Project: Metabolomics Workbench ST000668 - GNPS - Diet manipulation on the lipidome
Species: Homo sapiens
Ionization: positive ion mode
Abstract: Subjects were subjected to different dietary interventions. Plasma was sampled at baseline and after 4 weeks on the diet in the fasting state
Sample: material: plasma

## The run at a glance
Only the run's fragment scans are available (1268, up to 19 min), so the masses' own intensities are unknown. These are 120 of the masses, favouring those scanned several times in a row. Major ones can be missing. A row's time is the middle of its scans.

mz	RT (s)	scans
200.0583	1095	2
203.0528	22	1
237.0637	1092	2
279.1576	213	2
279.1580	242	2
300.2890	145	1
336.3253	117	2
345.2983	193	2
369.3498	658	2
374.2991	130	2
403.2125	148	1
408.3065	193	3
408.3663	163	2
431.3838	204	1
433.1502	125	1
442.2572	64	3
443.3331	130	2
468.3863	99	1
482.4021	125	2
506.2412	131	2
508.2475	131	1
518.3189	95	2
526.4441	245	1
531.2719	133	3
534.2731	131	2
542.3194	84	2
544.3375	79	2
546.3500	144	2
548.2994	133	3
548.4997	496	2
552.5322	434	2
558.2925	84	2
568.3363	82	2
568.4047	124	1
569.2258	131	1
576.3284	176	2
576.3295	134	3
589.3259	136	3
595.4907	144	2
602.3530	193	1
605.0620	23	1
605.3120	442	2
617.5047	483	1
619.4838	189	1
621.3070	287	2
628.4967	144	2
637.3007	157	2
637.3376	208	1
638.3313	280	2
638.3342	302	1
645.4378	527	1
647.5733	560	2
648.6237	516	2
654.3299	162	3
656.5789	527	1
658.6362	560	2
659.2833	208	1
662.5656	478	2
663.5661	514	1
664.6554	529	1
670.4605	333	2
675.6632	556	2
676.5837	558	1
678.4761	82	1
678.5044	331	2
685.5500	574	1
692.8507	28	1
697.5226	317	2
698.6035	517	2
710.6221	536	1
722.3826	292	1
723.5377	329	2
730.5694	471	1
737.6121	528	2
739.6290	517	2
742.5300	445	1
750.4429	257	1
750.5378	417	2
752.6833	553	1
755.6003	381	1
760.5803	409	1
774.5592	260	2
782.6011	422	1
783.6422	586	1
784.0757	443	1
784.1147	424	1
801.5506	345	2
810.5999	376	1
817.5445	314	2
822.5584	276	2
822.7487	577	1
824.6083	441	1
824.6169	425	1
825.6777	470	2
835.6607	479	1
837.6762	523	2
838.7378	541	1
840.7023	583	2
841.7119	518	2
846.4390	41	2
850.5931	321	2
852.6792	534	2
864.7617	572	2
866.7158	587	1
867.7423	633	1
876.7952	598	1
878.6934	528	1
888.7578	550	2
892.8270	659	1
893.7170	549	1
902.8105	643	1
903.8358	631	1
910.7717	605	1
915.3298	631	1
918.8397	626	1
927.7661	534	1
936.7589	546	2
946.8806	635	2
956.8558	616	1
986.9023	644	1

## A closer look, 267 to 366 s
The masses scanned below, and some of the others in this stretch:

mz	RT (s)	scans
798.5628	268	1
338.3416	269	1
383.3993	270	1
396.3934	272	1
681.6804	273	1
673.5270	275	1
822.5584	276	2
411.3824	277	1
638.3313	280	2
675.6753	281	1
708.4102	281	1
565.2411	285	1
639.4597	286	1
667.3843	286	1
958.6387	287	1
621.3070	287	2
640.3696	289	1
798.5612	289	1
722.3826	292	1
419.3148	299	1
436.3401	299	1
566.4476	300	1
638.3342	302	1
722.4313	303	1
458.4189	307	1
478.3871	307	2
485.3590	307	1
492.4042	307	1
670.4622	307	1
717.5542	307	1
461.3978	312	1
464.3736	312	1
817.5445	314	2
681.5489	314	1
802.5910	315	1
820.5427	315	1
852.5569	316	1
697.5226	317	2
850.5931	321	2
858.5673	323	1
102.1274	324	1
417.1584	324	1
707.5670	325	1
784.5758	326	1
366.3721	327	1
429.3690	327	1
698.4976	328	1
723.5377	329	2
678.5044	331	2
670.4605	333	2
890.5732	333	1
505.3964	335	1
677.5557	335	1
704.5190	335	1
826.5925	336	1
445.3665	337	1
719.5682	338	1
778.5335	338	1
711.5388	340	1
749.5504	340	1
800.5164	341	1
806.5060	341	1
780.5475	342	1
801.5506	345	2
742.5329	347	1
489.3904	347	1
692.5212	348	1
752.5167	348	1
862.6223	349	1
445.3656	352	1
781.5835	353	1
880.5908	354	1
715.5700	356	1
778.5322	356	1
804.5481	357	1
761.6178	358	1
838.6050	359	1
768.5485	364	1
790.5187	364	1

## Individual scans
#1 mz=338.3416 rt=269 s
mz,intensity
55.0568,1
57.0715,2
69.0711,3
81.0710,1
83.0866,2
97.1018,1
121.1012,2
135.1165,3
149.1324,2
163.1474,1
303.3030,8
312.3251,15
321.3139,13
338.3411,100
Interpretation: C22H44NO+; most likely C22H43NO as [M+H]+. No structure assigned. Class: Fatty Acyls.
Peaks:
97.1018 = C7H13+
121.1012 = C9H13+
135.1165 = C10H15+
149.1324 = C11H17+
163.1474 = C12H19+
303.3030 = C22H39+
312.3251 = C20H42NO+
321.3139 = C22H41O+
338.3411 = C22H44NO+ precursor

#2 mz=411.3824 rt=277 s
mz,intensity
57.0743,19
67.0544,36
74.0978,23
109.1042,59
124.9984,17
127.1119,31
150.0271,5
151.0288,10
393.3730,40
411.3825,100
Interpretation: Losses from the precursor: H2O to 393.3730. Low-mass fragments fit 127.1119 C8H15O+, 67.0544 C5H7+.

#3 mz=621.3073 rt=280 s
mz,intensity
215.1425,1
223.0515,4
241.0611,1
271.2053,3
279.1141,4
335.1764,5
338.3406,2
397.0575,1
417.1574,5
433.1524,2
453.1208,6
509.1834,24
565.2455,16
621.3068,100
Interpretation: C33H51O7P2+; most likely C33H50O7P2 as [M+H]+. No structure assigned. Class: Benzene and substituted derivatives.
Peaks:
215.1425 = C15H19O+
223.0515 = C11H12O3P+
271.2053 = C19H27O+
279.1141 = C15H20O3P+
335.1764 = C19H28O3P+
397.0575 = C17H19O7P2+
417.1574 = C19H31O6P2+
433.1524 = C19H31O7P2+
453.1208 = C21H27O7P2+
509.1834 = C25H35O7P2+
565.2455 = C29H43O7P2+
621.3068 = C33H51O7P2+ precursor

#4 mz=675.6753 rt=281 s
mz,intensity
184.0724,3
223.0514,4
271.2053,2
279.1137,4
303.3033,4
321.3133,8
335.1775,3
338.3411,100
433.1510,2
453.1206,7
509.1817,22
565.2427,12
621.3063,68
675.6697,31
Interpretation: Composition C44H87N2O2+; not identified further.

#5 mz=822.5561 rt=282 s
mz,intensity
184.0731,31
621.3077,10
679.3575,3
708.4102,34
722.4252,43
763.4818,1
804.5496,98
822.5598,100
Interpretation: Likely the lipid PC 38:6;O (C46H80NO9P, [M+H]+). A better scan would help confirm this.
Peaks:
184.0731 = C5H15NO4P+
804.5496 = C46H79NO8P+
822.5598 = C46H81NO9P+ precursor

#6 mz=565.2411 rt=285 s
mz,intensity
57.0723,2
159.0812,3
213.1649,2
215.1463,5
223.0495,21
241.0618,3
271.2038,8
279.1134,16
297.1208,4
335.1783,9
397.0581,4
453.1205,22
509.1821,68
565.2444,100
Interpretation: Ion formula probably C29H43O7P2+.
Peaks:
223.0495 = C4H17O6P2+
271.2038 = C19H27O+
279.1134 = C15H20O3P+
335.1783 = C26H23+
397.0581 = C17H19O7P2+
453.1205 = C21H27O7P2+
509.1821 = C25H35O7P2+
565.2444 = C29H43O7P2+ precursor

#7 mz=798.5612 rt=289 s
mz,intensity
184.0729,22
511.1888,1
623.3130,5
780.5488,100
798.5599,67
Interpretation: C44H81NO9P+; most likely C44H80NO9P as [M+H]+. No structure assigned. Class: Glycerophospholipids.
Peaks:
184.0729 = C5H15NO4P+
780.5488 = C44H79NO8P+
798.5599 = C44H81NO9P+ precursor

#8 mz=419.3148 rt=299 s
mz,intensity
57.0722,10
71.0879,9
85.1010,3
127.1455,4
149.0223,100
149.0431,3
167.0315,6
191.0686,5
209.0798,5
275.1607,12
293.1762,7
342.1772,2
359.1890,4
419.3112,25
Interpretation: [M+H]+ of C26H42O4; a weak lead is Diisononyl phthalate, CC(C)CCCCCCOC(=O)c1ccccc1C(=O)OCCCCCCC(C)C or something close to it. Class: Benzene and substituted derivatives. A better scan would help confirm this.
Structure candidates for C26H42O4 [M+H]+, most likely first:
Diisononyl phthalate, CC(C)CCCCCCOC(=O)c1ccccc1C(=O)OCCCCCCC(C)C (0.36)
Bis(3,5,5-trimethylhexyl) phthalate, CC(CCOC(=O)c1ccccc1C(=O)OCCC(C)CC(C)(C)C)CC(C)(C)C (0.08)
Dinonyl phthalate, CCCCCCCCCOC(=O)c1ccccc1C(=O)OCCCCCCCCC (0.04)
none of these (0.52)
Peaks:
149.0223 = C8H5O3+
209.0798 = C11H13O4+
419.3112 = C26H43O4+ precursor

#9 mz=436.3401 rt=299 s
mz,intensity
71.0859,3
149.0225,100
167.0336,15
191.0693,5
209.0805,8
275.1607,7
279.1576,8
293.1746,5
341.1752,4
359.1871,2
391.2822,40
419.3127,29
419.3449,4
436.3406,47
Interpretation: Likely Diisononyl phthalate, CC(C)CCCCCCOC(=O)c1ccccc1C(=O)OCCCCCCC(C)C or a close isomer (C26H42O4, [M+NH4]+).
Peaks:
149.0225 = C8H5O3+
167.0336 = C8H7O4+
191.0693 = C11H11O3+
209.0805 = C11H13O4+
279.1576 = C16H23O4+
293.1746 = C17H25O4+
391.2822 = C24H39O4+
419.3127 = C26H43O4+
436.3406 = C26H46NO4+ precursor

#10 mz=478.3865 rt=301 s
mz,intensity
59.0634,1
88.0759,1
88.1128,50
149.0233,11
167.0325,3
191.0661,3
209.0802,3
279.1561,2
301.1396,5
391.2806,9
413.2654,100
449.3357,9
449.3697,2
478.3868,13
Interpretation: Ion formula probably C29H52NO4+. A better scan would help confirm this. Much of the strong signal is not assigned to this ion.

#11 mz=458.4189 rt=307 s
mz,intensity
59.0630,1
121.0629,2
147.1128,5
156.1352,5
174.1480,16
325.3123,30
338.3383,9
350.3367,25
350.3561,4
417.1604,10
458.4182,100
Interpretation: Ion formula probably C27H56NO4+. A better scan would help confirm this.

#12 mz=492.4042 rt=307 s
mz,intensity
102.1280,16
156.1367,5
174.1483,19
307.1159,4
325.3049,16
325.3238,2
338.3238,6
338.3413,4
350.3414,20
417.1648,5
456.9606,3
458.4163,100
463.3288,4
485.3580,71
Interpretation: Ion formula probably C30H54NO4+. A better scan would help confirm this. Much of the strong signal is not assigned to this ion.

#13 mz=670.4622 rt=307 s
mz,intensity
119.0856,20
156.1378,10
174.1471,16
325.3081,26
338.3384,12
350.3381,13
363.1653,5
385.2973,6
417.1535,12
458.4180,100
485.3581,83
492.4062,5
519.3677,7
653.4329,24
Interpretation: Low-mass fragments fit 156.1378 C9H18NO+, 119.0856 C9H11+.

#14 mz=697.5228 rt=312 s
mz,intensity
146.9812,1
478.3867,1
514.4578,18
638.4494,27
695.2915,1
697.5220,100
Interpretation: [M+Na]+ of SM 32:1;O2, C37H75N2O6P.
Peaks:
514.4578 = C32H61NNaO2+
638.4494 = C34H66NNaO6P+
697.5220 = C37H75N2NaO6P+ precursor

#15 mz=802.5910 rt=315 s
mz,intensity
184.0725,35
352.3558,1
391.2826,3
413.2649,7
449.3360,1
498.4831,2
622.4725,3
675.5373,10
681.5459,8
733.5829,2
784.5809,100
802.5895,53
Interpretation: A weak lead: PC 36:2;O, C44H84NO9P, [M+H]+.
Peaks:
184.0725 = C5H15NO4P+
413.2649 = C19H42O7P+
784.5809 = C44H83NO8P+
802.5895 = C44H85NO9P+ precursor

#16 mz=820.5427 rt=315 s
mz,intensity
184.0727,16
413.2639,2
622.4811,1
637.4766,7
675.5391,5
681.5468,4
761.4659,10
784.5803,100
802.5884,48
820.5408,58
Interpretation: Ion formula probably C44H80NNaO9P+. A better scan would help confirm this. Much of the strong signal is not assigned to this ion.

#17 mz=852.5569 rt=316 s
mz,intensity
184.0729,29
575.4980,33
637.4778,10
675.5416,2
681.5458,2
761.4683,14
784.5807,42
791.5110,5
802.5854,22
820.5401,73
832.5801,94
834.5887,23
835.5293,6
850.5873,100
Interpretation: Ion formula probably C43H83NO13P+. Much of the strong signal is not assigned to this ion.

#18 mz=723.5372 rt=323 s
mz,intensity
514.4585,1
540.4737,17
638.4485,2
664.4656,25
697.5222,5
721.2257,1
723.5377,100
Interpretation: A weak lead: SM 34:2;O2, C39H77N2O6P, [M+Na]+.
Peaks:
638.4485 = C34H66NNaO6P+
664.4656 = C36H68NNaO6P+
697.5222 = C37H75N2NaO6P+
723.5377 = C39H77N2NaO6P+ precursor

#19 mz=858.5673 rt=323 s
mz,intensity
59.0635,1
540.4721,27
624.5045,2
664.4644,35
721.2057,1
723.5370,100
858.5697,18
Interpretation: Ion formula probably C50H76N5O7+. This ion alone may not settle the call.
Peaks:
540.4721 = C31H62N3O4+
723.5370 = C43H71N4O5+
858.5697 = C50H76N5O7+ precursor

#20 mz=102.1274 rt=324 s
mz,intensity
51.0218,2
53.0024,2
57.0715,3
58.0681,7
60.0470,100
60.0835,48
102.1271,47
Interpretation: Ion formula probably C6H16N+. Much of the strong signal is not assigned to this ion.

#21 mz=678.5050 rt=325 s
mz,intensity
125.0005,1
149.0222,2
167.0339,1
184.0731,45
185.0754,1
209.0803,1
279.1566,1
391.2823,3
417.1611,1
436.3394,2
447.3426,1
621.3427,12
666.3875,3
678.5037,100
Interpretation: [M+H]+ of PC 28:0, C36H72NO8P (rule-based lipid annotation).
Peaks:
184.0731 = C5H15NO4P+
678.5037 = C36H73NO8P+ precursor

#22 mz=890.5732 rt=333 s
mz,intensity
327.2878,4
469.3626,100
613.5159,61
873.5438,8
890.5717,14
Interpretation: C46H85NO13P+; most likely C46H81O13P as [M+NH4]+. No structure assigned. Class: Glycerophospholipids.
Peaks:
327.2878 = C20H39O3+
469.3626 = C24H54O6P+
613.5159 = C40H69O4+
873.5438 = C46H82O13P+
890.5717 = C46H85NO13P+ precursor

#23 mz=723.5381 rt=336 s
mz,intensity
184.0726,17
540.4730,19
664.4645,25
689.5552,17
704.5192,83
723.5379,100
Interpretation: [M+Na]+ of SM 34:2;O2, C39H77N2O6P.
Peaks:
540.4730 = C34H63NNaO2+
664.4645 = C36H68NNaO6P+
723.5379 = C39H77N2NaO6P+ precursor

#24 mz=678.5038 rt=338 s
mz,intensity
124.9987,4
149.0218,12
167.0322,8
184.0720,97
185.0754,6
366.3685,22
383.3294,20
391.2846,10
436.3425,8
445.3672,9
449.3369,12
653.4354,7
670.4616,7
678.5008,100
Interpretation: Lipid: PC 28:0 (C36H72NO8P, [M+H]+).
Peaks:
184.0720 = C5H15NO4P+
449.3369 = C24H50O5P+
678.5008 = C36H73NO8P+ precursor

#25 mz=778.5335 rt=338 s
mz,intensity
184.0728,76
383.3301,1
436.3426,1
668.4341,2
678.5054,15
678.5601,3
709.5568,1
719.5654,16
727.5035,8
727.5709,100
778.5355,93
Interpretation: [M+H]+ of PC 36:6, C44H76NO8P (rule-based lipid annotation). Sum composition; the individual chains are not resolved.
Peaks:
184.0728 = C5H15NO4P+
778.5355 = C44H77NO8P+ precursor

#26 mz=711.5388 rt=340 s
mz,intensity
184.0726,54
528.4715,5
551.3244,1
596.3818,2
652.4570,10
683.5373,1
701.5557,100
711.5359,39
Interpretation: Ion formula probably C40H76N2O6P+. Much of the strong signal is not assigned to this ion.

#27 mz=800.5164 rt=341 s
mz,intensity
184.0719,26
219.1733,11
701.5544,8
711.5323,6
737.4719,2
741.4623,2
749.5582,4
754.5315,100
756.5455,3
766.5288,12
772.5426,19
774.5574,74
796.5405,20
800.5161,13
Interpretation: Elutes with scan 25, and together they fit one molecule, C44H76NO8P, as [M+H]+ there and [M+Na]+ here. The ion is then C44H76NNaO8P+.

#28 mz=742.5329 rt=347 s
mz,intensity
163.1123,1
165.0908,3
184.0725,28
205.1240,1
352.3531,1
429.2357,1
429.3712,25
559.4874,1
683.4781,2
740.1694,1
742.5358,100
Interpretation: Composition C41H77NO8P+; not identified further. Class: Glycerophospholipids.
Peaks:
165.0908 = C10H13O2+
184.0725 = C5H15NO4P+
429.3712 = C29H49O2+
559.4874 = C40H63O+
742.5358 = C41H77NO8P+ precursor

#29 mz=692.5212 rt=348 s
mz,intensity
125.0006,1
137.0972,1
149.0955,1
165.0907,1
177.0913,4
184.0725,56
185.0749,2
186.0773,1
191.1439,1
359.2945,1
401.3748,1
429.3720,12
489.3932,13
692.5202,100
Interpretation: Level 3: PC 29:0 | C37H74NO8P | [M+H]+.
Peaks:
177.0913 = C11H13O2+
184.0725 = C5H15NO4P+
692.5202 = C37H75NO8P+ precursor

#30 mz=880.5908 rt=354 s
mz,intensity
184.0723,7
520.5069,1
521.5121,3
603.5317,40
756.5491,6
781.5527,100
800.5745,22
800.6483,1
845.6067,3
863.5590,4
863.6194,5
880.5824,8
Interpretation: Ion formula probably C45H87NO13P+. A better scan would help confirm this.

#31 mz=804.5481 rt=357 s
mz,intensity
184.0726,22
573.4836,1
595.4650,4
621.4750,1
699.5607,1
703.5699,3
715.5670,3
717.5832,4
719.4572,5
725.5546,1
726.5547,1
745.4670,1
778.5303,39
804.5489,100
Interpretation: Fragments are those of a phosphatidylcholine. Mass fits PC 38:7, C46H78NO8P, as [M+H]+.
Peaks:
184.0726 = C5H15NO4P+
804.5489 = C46H79NO8P+ precursor

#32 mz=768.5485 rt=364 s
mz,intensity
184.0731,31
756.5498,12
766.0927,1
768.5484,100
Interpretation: C43H79NO8P+; most likely C43H78NO8P as [M+H]+. No structure assigned. Class: Glycerophospholipids.
Peaks:
184.0731 = C5H15NO4P+
768.5484 = C43H79NO8P+ precursor

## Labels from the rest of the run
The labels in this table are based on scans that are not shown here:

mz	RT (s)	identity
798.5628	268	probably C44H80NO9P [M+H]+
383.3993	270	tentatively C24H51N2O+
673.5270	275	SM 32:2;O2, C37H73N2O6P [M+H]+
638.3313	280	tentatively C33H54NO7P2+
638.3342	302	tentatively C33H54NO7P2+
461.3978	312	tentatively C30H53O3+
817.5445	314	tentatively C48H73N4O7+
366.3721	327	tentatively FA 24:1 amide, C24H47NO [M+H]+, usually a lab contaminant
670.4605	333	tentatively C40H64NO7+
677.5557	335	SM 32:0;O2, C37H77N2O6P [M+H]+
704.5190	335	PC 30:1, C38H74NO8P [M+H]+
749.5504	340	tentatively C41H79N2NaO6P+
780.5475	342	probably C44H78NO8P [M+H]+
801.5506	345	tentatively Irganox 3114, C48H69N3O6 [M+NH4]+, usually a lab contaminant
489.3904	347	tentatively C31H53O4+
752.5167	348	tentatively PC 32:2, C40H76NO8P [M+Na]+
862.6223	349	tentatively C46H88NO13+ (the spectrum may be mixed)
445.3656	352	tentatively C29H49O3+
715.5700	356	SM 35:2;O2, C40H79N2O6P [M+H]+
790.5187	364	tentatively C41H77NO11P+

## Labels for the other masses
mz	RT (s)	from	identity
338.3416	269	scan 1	probably C22H43NO [M+H]+
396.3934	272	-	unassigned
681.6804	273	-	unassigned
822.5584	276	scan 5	likely PC 38:6;O, C46H80NO9P [M+H]+
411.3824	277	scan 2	unassigned
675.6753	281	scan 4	probably C44H87N2O2+
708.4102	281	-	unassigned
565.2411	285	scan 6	tentatively C29H43O7P2+
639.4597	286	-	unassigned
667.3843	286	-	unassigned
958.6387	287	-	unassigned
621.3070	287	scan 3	probably C33H50O7P2 [M+H]+
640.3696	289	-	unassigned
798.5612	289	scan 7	probably C44H80NO9P [M+H]+
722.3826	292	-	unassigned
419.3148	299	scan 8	tentatively Diisononyl phthalate or an isomer, C26H42O4 [M+H]+, usually a lab contaminant
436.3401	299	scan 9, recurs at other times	likely Diisononyl phthalate or an isomer, C26H42O4 [M+NH4]+, usually a lab contaminant (perhaps background, or a peak's tail)
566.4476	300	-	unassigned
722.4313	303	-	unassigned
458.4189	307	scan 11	tentatively C27H56NO4+
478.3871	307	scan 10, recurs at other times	tentatively C29H52NO4+ (the spectrum may be mixed) (perhaps background, or a peak's tail)
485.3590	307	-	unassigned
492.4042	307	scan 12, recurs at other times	tentatively C30H54NO4+ (the spectrum may be mixed) (perhaps background, or a peak's tail)
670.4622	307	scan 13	unassigned
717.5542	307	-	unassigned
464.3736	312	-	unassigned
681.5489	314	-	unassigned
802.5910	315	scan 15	tentatively PC 36:2;O, C44H84NO9P [M+H]+
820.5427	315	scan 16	tentatively C44H80NNaO9P+ (the spectrum may be mixed)
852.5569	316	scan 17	tentatively C43H83NO13P+ (the spectrum may be mixed)
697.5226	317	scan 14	SM 32:1;O2, C37H75N2O6P [M+Na]+
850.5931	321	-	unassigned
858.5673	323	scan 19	tentatively C50H76N5O7+
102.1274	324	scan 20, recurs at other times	tentatively C6H16N+ (the spectrum may be mixed) (perhaps background, or a peak's tail)
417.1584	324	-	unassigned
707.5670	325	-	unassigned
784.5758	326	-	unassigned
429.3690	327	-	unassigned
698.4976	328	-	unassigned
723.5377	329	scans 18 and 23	SM 34:2;O2, C39H77N2O6P [M+Na]+
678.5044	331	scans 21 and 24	PC 28:0, C36H72NO8P [M+H]+
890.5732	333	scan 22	probably C46H81O13P [M+NH4]+
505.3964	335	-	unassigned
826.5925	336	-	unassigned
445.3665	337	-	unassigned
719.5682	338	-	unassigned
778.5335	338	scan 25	PC 36:6, C44H76NO8P [M+H]+
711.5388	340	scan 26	tentatively C40H76N2O6P+ (the spectrum may be mixed)
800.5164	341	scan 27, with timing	probably [M+Na]+ of the molecule that gives 778.5335 (PC 36:6)
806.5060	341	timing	probably [M+Na]+ of the molecule that gives 801.5506 (tentatively Irganox 3114), usually a lab contaminant
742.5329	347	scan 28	C41H77NO8P+
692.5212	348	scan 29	PC 29:0, C37H74NO8P [M+H]+
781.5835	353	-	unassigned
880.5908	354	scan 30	tentatively C45H87NO13P+
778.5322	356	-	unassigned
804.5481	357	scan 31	PC 38:7, C46H78NO8P [M+H]+
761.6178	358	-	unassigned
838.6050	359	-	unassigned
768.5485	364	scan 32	probably C43H78NO8P [M+H]+

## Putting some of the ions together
- At 338 s, 2 masses probably come from one molecule, PC 36:6 (C44H76NO8P): 778.5335 [M+H]+ and 800.5164 [M+Na]+.
- At 345 s, 2 masses probably come from one molecule, tentatively Irganox 3114 (C48H69N3O6), usually a lab contaminant: 801.5506 [M+NH4]+ and 806.5060 [M+Na]+.